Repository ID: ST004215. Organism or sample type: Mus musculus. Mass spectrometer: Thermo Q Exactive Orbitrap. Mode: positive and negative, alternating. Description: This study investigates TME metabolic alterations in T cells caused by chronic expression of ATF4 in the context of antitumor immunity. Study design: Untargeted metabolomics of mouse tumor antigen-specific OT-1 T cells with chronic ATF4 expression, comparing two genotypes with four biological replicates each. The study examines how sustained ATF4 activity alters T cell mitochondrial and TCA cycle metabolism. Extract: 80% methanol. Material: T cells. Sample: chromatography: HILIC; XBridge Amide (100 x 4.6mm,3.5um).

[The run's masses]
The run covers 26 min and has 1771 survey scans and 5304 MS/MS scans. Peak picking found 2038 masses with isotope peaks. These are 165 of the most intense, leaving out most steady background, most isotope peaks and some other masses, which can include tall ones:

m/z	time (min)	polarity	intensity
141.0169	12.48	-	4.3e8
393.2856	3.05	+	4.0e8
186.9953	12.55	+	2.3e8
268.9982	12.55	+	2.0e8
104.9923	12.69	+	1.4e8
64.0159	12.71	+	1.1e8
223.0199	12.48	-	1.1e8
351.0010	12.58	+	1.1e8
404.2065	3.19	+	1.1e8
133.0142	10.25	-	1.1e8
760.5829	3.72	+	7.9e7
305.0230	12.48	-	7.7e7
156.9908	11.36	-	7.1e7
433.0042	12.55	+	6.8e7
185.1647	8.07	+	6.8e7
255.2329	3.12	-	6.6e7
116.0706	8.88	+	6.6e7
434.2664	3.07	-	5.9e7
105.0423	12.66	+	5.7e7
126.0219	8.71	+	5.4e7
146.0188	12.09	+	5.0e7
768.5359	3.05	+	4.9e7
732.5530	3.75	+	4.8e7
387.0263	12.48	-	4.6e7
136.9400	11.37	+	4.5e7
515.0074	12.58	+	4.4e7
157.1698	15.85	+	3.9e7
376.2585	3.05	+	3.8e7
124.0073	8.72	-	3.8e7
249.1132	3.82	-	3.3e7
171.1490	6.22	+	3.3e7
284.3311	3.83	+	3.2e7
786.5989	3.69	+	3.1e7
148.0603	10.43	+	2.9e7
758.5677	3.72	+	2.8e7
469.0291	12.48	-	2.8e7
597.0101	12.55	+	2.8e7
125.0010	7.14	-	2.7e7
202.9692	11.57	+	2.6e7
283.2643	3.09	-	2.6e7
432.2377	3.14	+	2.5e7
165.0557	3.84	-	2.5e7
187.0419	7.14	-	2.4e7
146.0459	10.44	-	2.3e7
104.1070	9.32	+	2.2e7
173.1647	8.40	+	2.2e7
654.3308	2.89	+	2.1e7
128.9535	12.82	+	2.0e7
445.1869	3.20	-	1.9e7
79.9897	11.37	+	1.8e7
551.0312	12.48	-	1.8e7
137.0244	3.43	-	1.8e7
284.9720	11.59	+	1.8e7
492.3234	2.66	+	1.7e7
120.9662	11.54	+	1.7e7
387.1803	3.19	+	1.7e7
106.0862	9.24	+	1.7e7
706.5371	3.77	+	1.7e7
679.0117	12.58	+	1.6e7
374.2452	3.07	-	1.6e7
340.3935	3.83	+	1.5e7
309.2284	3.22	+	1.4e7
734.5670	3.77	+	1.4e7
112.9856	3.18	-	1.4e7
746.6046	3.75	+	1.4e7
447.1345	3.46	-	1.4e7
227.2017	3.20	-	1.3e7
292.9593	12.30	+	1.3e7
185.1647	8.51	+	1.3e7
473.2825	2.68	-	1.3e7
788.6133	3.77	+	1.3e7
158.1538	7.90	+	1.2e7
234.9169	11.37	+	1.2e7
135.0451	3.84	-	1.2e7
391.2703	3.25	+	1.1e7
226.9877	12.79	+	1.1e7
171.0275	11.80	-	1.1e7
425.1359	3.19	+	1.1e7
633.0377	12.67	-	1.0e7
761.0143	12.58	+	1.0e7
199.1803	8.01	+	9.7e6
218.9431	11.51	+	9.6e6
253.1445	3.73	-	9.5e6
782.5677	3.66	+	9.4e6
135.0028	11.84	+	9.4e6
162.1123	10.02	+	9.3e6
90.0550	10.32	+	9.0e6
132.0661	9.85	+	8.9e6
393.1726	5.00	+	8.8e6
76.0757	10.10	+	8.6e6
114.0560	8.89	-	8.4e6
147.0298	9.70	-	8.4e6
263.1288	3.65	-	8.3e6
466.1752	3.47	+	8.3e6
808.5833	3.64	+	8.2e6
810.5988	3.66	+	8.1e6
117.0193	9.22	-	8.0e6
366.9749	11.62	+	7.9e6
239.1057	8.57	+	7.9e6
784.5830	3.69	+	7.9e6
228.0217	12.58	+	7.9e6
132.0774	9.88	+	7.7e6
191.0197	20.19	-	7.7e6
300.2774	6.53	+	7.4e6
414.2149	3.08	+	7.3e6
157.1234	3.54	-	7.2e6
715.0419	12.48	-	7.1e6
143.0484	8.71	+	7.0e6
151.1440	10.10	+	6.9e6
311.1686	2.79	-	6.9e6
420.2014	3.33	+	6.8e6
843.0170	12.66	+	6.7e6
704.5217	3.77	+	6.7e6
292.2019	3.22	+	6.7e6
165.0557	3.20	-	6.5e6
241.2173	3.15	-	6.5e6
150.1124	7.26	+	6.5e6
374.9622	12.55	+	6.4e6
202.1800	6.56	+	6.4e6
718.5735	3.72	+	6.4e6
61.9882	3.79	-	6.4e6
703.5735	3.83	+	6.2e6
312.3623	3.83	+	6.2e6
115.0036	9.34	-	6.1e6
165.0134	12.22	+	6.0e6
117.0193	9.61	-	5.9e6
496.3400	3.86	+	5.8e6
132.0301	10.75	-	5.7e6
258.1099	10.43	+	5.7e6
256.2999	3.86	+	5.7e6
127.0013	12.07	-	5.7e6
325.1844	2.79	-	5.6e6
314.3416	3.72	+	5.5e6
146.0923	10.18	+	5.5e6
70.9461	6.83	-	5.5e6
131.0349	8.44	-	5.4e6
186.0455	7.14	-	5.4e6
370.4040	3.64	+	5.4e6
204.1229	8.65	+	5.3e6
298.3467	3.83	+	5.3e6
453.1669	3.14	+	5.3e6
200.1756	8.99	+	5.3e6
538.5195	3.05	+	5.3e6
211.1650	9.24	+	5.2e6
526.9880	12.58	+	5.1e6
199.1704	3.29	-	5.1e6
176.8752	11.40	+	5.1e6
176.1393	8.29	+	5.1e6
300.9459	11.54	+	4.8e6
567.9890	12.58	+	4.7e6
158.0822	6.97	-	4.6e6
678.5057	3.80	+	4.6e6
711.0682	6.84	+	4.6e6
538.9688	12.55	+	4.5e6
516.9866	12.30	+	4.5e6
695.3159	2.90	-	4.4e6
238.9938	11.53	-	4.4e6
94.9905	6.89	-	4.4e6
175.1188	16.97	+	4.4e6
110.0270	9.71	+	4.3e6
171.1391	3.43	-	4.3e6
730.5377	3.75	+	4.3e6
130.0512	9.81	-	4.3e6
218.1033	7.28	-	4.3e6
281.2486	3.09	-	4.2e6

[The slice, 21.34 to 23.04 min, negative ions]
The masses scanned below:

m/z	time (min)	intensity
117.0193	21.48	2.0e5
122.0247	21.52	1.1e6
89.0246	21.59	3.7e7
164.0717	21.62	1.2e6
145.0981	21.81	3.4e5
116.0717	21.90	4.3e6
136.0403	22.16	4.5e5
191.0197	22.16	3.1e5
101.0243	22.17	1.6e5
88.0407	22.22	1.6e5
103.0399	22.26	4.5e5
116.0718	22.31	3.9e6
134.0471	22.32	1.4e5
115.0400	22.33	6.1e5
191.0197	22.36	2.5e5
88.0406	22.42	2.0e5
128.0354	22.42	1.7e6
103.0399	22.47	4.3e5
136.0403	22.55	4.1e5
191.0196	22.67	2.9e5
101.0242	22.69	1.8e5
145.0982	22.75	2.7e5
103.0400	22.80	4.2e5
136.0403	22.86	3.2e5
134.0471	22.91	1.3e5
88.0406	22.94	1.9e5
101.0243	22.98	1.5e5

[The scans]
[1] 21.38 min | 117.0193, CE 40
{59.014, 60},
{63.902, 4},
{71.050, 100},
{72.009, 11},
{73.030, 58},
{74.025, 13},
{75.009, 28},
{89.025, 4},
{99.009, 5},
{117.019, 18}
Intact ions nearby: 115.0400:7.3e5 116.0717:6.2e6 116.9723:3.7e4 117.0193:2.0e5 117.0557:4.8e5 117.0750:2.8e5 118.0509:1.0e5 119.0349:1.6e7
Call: Composition C4H5O4-; not identified further. (p = 1.00) The spectrum may be mixed.

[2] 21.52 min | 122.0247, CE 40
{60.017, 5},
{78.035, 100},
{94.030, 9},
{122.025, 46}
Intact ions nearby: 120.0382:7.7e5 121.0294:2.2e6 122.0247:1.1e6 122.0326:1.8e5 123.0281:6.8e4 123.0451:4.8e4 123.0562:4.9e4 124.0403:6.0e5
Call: Tentatively nicotinic acid, O=C(O)c1cccnc1 (C6H5NO2, [M-H]-). (p = 0.53).
Structure candidates for C6H5NO2 [M-H]-, most likely first: nicotinic acid, O=C(O)c1cccnc1 53%; Isonicotinic acid, O=C(O)c1ccncc1 6%; 2-hydroxyazepin-4-one, O=c1cccnc(O)c1 6%; other 35%

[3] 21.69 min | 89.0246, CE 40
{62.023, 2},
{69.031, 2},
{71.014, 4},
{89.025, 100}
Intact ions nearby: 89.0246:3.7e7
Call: Composition C3H5O3-; not identified further. May be an in-source fragment. (p = 0.92)

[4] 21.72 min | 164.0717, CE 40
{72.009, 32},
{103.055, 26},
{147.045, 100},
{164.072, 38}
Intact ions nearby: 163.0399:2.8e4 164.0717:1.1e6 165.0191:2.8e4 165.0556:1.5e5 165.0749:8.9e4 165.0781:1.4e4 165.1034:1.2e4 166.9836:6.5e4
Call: [M-H]- of C9H11NO2, probably Phenylalanine, NC(Cc1ccccc1)C(=O)O. (p = 0.74). Likely class: Carboxylic acids and derivatives.
Structure candidates for C9H11NO2 [M-H]-, most likely first: Phenylalanine, NC(Cc1ccccc1)C(=O)O 74%; other 26%

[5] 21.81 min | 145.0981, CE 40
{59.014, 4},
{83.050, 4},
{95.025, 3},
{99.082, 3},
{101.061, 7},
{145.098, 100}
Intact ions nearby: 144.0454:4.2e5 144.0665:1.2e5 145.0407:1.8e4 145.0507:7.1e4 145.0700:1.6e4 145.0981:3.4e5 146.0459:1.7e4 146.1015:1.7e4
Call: C6H13N2O2-; most likely C6H14N2O2 as [M-H]-. No structure assigned. (p = 0.76).
Structure candidates for C6H14N2O2 [M-H]-, most likely first: NCCCC(N)CC(=O)O 6%; 6-amino-2-(hydroxyamino)hexanal, NCCCCC(C=O)NO 4%; other 90%

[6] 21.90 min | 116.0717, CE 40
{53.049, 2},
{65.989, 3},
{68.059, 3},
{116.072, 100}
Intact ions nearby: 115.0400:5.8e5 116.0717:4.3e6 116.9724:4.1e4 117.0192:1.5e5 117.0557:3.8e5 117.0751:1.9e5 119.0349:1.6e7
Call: Best ion formula, uncertain: C5H10NO2-.

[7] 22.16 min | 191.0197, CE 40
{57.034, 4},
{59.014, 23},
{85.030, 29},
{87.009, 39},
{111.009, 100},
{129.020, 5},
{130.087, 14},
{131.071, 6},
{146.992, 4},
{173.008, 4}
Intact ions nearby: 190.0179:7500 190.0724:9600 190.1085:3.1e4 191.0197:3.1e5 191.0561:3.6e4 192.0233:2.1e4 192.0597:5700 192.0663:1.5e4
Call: [M-H]- of Citric acid (C6H8O7); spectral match. O=C(O)CC(O)(CC(=O)O)C(=O)O Stereochemistry is not determined.

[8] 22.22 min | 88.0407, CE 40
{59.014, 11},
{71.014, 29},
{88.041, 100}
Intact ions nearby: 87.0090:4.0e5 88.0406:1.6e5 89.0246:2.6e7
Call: Tentatively Alanine, CC(N)C(=O)O or a related isomer (C3H7NO2, [M-H]-). (p = 0.53). Likely class: Carboxylic acids and derivatives.
Structure candidates for C3H7NO2 [M-H]-, most likely first: Alanine, CC(N)C(=O)O 41%; beta-Alanine, NCCC(=O)O 6%; other 53%

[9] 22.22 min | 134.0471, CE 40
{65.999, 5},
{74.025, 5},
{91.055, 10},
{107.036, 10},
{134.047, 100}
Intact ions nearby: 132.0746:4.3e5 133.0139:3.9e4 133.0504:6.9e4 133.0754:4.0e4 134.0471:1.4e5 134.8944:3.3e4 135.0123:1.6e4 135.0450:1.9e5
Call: Best ion formula, uncertain: C5H4N5-.

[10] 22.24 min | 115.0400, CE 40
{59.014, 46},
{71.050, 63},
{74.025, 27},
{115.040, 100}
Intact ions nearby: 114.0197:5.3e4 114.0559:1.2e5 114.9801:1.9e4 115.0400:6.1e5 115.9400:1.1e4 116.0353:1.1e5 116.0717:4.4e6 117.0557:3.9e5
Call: C5H7O3-; most likely C5H8O3 as [M-H]-. No structure assigned. (p = 0.99).
Structure candidates for C5H8O3 [M-H]-, most likely first: 5-oxopentanoate, O=CCCCC(=O)O 28%; 3-hydroxypent-3-enoic acid, CC=C(O)CC(=O)O 9%; 4-hydroxypent-2-enoic acid, CC(O)C=CC(=O)O 3%; other 60%

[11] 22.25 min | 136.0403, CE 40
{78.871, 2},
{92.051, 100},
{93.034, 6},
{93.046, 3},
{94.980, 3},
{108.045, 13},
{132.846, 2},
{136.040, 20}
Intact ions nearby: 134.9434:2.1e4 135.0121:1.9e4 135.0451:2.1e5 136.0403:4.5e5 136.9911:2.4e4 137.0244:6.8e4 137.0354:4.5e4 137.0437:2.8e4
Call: C7H6NO2-; most likely C7H7NO2 as [M-H]-. No structure assigned. (p = 0.98).
Structure candidates for C7H7NO2 [M-H]-, most likely first: 2-Aminobenzoic acid, Nc1ccccc1C(=O)O 5%; N-hydroxy-N-phenylformamide, O=CN(O)c1ccccc1 3%; 4-aminobenzoic acid, Nc1ccc(C(=O)O)cc1 3%; other 89%

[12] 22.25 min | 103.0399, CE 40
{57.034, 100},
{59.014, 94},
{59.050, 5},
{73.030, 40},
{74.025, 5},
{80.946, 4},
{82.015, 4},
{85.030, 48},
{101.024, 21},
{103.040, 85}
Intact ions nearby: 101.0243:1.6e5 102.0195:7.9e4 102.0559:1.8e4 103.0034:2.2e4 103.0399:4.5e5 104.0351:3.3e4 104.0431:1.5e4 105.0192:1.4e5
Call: Fragments: 59.014 C2H3O2-, 57.034 C3H5O-. Composition C4H7O3-; not identified further. (p = 1.00)

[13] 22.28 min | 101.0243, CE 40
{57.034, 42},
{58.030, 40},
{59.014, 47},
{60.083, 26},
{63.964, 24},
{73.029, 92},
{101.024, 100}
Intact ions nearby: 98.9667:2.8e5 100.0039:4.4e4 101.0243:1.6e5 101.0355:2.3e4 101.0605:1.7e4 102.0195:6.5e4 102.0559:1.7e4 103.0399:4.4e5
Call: Assigned product ions: 73.029 C3H5O2-, 59.014 C2H3O2-, 57.034 C3H5O-. C4H5O3-; most likely C4H6O3 as [M-H]-. No structure assigned. (p = 0.97).
Structure candidates for C4H6O3 [M-H]-, most likely first: 2-Oxobutyric acid, CCC(=O)C(=O)O 35%; Methylmalonic acid semialdehyde, CC(C=O)C(=O)O 6%; Methyl pyruvate, COC(=O)C(C)=O 5%; 3-hydroxybut-2-enoic acid, CC(O)=CC(=O)O 4%; 1-hydroxybutane-2,3-dione, CC(=O)C(=O)CO (in silico) 3%; other 47%

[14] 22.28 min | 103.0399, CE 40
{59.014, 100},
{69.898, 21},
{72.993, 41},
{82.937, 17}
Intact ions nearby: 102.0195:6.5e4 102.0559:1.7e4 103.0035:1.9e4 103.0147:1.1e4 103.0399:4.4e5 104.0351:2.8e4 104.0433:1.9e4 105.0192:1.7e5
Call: Composition C4H7O3-; not identified further. (p = 1.00)

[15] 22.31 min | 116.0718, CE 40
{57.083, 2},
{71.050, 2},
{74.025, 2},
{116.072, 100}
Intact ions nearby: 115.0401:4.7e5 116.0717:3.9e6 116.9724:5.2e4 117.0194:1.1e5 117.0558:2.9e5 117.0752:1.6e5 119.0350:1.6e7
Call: Assigned product ions: 74.025 C2H4NO2-, 71.050 C4H7O-. Composition C5H10NO2-; not identified further. (p = 0.94)

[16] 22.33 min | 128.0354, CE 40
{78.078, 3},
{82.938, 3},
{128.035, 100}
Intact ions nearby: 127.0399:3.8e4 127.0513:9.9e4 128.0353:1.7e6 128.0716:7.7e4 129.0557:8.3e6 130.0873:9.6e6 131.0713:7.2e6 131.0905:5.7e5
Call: Best ion formula, uncertain: C5H6NO3-. This scan alone may not settle the call.

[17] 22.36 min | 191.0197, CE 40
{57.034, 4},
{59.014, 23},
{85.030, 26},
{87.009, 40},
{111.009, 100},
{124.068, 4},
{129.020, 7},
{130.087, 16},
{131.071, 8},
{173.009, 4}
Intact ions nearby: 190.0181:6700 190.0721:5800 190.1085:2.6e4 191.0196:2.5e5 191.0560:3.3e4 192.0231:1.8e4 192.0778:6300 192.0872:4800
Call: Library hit: Citric acid; C6H8O7; [M-H]-; O=C(O)CC(O)(CC(=O)O)C(=O)O. (Carboxylic acids and derivatives)

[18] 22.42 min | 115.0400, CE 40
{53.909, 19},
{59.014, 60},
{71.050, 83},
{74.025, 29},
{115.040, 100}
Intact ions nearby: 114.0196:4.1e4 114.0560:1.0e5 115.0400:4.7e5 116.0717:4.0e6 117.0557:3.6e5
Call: Fragment formulas: 71.050 C4H7O-, 59.014 C2H3O2-. C5H7O3-; most likely C5H8O3 as [M-H]-. No structure assigned. (p = 0.99).
Structure candidates for C5H8O3 [M-H]-, most likely first: 5-oxopentanoate, O=CCCCC(=O)O 28%; 3-hydroxypent-3-enoic acid, CC=C(O)CC(=O)O 9%; 4-hydroxypent-2-enoic acid, CC(O)C=CC(=O)O 3%; other 60%

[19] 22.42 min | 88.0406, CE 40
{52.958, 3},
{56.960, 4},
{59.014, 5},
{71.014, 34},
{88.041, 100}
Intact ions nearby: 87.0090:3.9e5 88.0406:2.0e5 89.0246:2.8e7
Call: Peaks explained: 71.014 C3H3O2-, 59.014 C2H3O2-. Composition C3H6NO2-; not identified further. (p = 0.95)

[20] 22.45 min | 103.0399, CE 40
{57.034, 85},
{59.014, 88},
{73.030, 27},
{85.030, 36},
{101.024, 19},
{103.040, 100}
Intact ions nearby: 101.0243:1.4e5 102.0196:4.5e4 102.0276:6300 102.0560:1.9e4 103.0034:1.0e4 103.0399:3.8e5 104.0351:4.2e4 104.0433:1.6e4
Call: Composition C4H7O3-; not identified further. (p = 1.00)

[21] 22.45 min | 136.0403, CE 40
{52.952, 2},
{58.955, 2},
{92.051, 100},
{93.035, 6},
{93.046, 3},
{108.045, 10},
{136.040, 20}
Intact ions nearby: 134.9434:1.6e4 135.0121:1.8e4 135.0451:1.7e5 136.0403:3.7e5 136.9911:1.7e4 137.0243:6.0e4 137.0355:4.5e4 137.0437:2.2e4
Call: Assigned product ions: 108.045 C6H6NO-, 93.035 C6H5O-, 92.051 C6H6N-. C7H6NO2-; most likely C7H7NO2 as [M-H]-. No structure assigned. (p = 0.98).
Structure candidates for C7H7NO2 [M-H]-, most likely first: 2-Aminobenzoic acid, Nc1ccccc1C(=O)O 5%; N-hydroxy-N-phenylformamide, O=CN(O)c1ccccc1 3%; 4-aminobenzoic acid, Nc1ccc(C(=O)O)cc1 3%; other 89%

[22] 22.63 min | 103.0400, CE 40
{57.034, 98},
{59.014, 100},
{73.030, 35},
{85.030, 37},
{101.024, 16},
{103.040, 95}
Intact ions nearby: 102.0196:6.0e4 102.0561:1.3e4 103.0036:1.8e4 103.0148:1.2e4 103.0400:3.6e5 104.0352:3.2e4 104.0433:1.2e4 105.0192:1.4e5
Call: Composition C4H7O3-; not identified further. (p = 1.00)

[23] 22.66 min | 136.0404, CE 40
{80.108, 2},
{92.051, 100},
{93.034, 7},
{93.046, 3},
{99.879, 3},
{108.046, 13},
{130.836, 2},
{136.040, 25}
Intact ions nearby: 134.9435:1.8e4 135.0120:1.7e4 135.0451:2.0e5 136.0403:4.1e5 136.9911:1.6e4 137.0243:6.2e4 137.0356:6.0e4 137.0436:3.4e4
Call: C7H6NO2-; most likely C7H7NO2 as [M-H]-. No structure assigned. (p = 0.98).
Structure candidates for C7H7NO2 [M-H]-, most likely first: 2-Aminobenzoic acid, Nc1ccccc1C(=O)O 5%; N-hydroxy-N-phenylformamide, O=CN(O)c1ccccc1 3%; 4-aminobenzoic acid, Nc1ccc(C(=O)O)cc1 3%; other 89%

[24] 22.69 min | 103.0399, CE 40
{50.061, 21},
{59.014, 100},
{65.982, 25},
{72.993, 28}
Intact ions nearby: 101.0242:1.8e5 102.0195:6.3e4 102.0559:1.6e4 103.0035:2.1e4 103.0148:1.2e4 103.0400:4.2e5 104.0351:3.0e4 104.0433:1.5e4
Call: Composition C4H7O3-; not identified further. (p = 1.00)

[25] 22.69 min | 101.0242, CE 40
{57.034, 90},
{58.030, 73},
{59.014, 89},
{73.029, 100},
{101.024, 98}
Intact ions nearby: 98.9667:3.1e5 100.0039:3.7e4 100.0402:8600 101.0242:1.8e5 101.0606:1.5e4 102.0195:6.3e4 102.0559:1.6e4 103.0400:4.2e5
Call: Fragment formulas: 73.029 C3H5O2-, 59.014 C2H3O2-, 57.034 C3H5O-. C4H5O3-; most likely C4H6O3 as [M-H]-. No structure assigned. (p = 0.99).
Structure candidates for C4H6O3 [M-H]-, most likely first: 2-Oxobutyric acid, CCC(=O)C(=O)O 36%; Methylmalonic acid semialdehyde, CC(C=O)C(=O)O 6%; Methyl pyruvate, COC(=O)C(C)=O 5%; 3-hydroxybut-2-enoic acid, CC(O)=CC(=O)O 4%; 1-hydroxybutane-2,3-dione, CC(=O)C(=O)CO (in silico) 3%; other 46%

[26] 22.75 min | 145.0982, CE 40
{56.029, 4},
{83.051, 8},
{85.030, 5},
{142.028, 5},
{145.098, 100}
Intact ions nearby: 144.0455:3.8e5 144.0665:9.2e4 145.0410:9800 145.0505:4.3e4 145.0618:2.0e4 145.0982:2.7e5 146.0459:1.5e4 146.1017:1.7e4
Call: Peaks explained: 85.030 C4H5O2-, 83.051 C5H7O-. Composition C6H13N2O2-; not identified further. (p = 0.95)

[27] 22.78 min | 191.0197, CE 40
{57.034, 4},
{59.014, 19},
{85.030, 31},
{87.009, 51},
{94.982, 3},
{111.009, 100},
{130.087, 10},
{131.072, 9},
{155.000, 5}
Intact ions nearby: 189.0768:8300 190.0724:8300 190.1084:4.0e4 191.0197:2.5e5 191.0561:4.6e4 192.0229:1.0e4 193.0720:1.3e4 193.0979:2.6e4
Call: C6H8O7, seen as [M-H]-. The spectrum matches Citric acid, C(C(=O)O)C(O)(CC(=O)O)C(=O)O (MSI level 2). Isomers are not excluded.

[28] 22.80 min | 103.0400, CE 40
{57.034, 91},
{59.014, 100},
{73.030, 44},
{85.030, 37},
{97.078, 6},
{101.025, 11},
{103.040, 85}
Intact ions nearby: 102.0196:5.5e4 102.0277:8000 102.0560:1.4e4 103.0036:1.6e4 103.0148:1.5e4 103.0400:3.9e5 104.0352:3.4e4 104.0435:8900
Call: Composition C4H7O3-; not identified further. (p = 1.00)

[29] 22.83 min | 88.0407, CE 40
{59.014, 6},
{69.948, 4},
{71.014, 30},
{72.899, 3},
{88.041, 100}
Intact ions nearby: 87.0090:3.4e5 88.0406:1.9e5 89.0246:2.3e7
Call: Assigned product ions: 71.014 C3H3O2-, 59.014 C2H3O2-. Composition C3H6NO2-; not identified further. (p = 0.93)

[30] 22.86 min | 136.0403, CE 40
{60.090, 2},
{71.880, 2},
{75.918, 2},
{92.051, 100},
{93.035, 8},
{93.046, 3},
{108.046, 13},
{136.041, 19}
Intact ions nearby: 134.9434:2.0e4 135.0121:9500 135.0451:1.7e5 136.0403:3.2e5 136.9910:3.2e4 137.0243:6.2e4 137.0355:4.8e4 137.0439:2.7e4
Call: Fragment formulas: 108.046 C6H6NO-, 93.035 C6H5O-, 92.051 C6H6N-. C7H6NO2-; most likely C7H7NO2 as [M-H]-. No structure assigned. (p = 0.98).
Structure candidates for C7H7NO2 [M-H]-, most likely first: 2-Aminobenzoic acid, Nc1ccccc1C(=O)O 5%; N-hydroxy-N-phenylformamide, O=CN(O)c1ccccc1 3%; 4-aminobenzoic acid, Nc1ccc(C(=O)O)cc1 3%; other 89%

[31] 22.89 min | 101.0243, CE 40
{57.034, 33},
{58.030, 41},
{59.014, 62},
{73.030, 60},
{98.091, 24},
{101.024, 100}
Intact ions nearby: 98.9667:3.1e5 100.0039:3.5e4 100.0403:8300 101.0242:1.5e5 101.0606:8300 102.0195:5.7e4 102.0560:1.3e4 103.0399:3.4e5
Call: C4H5O3-; most likely C4H6O3 as [M-H]-. No structure assigned. (p = 0.96).
Structure candidates for C4H6O3 [M-H]-, most likely first: 2-Oxobutyric acid, CCC(=O)C(=O)O 30%; other 70%

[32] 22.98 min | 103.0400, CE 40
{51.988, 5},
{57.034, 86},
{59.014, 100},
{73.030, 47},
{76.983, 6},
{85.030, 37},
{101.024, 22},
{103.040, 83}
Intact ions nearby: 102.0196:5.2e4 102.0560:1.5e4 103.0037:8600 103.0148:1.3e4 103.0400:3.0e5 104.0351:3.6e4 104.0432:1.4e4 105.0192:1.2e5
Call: Assigned ions: 73.030 C3H5O2-, 59.014 C2H3O2-, 57.034 C3H5O-. Composition C4H7O3-; not identified further. (p = 1.00)

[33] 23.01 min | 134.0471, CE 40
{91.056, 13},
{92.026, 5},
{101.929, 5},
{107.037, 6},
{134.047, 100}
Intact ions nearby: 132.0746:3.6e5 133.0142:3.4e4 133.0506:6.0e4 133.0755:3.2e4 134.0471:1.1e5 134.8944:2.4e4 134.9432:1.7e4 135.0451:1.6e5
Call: Composition C5H4N5-; not identified further.

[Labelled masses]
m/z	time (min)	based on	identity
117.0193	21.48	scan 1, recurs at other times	C4H5O4- (the spectrum may be mixed) (perhaps background, or a peak's tail)
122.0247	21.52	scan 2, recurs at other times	tentatively nicotinic acid, C6H5NO2 [M-H]- (perhaps background, or a peak's tail)
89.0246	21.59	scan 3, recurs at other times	probably C3H5O3- (perhaps background, or a peak's tail)
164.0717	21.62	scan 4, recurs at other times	likely Phenylalanine, C9H11NO2 [M-H]- (perhaps background, or a peak's tail)
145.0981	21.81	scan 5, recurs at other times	probably C6H14N2O2 [M-H]- (perhaps background, or a peak's tail)
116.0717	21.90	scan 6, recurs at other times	tentatively C5H10NO2- (perhaps background, or a peak's tail)
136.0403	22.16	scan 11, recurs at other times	probably C7H7NO2 [M-H]- (perhaps background, or a peak's tail)
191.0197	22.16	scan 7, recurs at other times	putatively Citric acid, C6H8O7 [M-H]- (perhaps background, or a peak's tail)
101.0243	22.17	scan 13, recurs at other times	probably C4H6O3 [M-H]- (perhaps background, or a peak's tail)
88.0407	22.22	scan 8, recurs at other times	tentatively Alanine or an isomer, C3H7NO2 [M-H]- (perhaps background, or a peak's tail)
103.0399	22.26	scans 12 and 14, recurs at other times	C4H7O3- (perhaps background, or a peak's tail)
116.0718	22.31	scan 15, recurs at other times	C5H10NO2- (perhaps background, or a peak's tail)
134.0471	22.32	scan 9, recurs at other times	tentatively C5H4N5- (perhaps background, or a peak's tail)
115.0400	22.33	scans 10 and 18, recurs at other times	probably C5H8O3 [M-H]- (perhaps background, or a peak's tail)
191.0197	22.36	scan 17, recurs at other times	putatively Citric acid, C6H8O7 [M-H]- (perhaps background, or a peak's tail)
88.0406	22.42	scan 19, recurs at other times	C3H6NO2- (perhaps background, or a peak's tail)
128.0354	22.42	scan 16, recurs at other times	tentatively C5H6NO3- (perhaps background, or a peak's tail)
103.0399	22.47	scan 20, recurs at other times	C4H7O3- (perhaps background, or a peak's tail)
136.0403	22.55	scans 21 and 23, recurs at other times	probably C7H7NO2 [M-H]- (perhaps background, or a peak's tail)
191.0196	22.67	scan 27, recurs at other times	putatively Citric acid, C6H8O7 [M-H]- (perhaps background, or a peak's tail)
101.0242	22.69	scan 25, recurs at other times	probably C4H6O3 [M-H]- (perhaps background, or a peak's tail)
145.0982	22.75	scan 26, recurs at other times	C6H13N2O2- (perhaps background, or a peak's tail)
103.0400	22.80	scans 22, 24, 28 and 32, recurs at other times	C4H7O3- (perhaps background, or a peak's tail)
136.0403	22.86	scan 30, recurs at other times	probably C7H7NO2 [M-H]- (perhaps background, or a peak's tail)
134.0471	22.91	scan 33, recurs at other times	probably C5H4N5- (perhaps background, or a peak's tail)
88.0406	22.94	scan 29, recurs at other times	C3H6NO2- (perhaps background, or a peak's tail)
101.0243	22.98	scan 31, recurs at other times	probably C4H6O3 [M-H]- (perhaps background, or a peak's tail)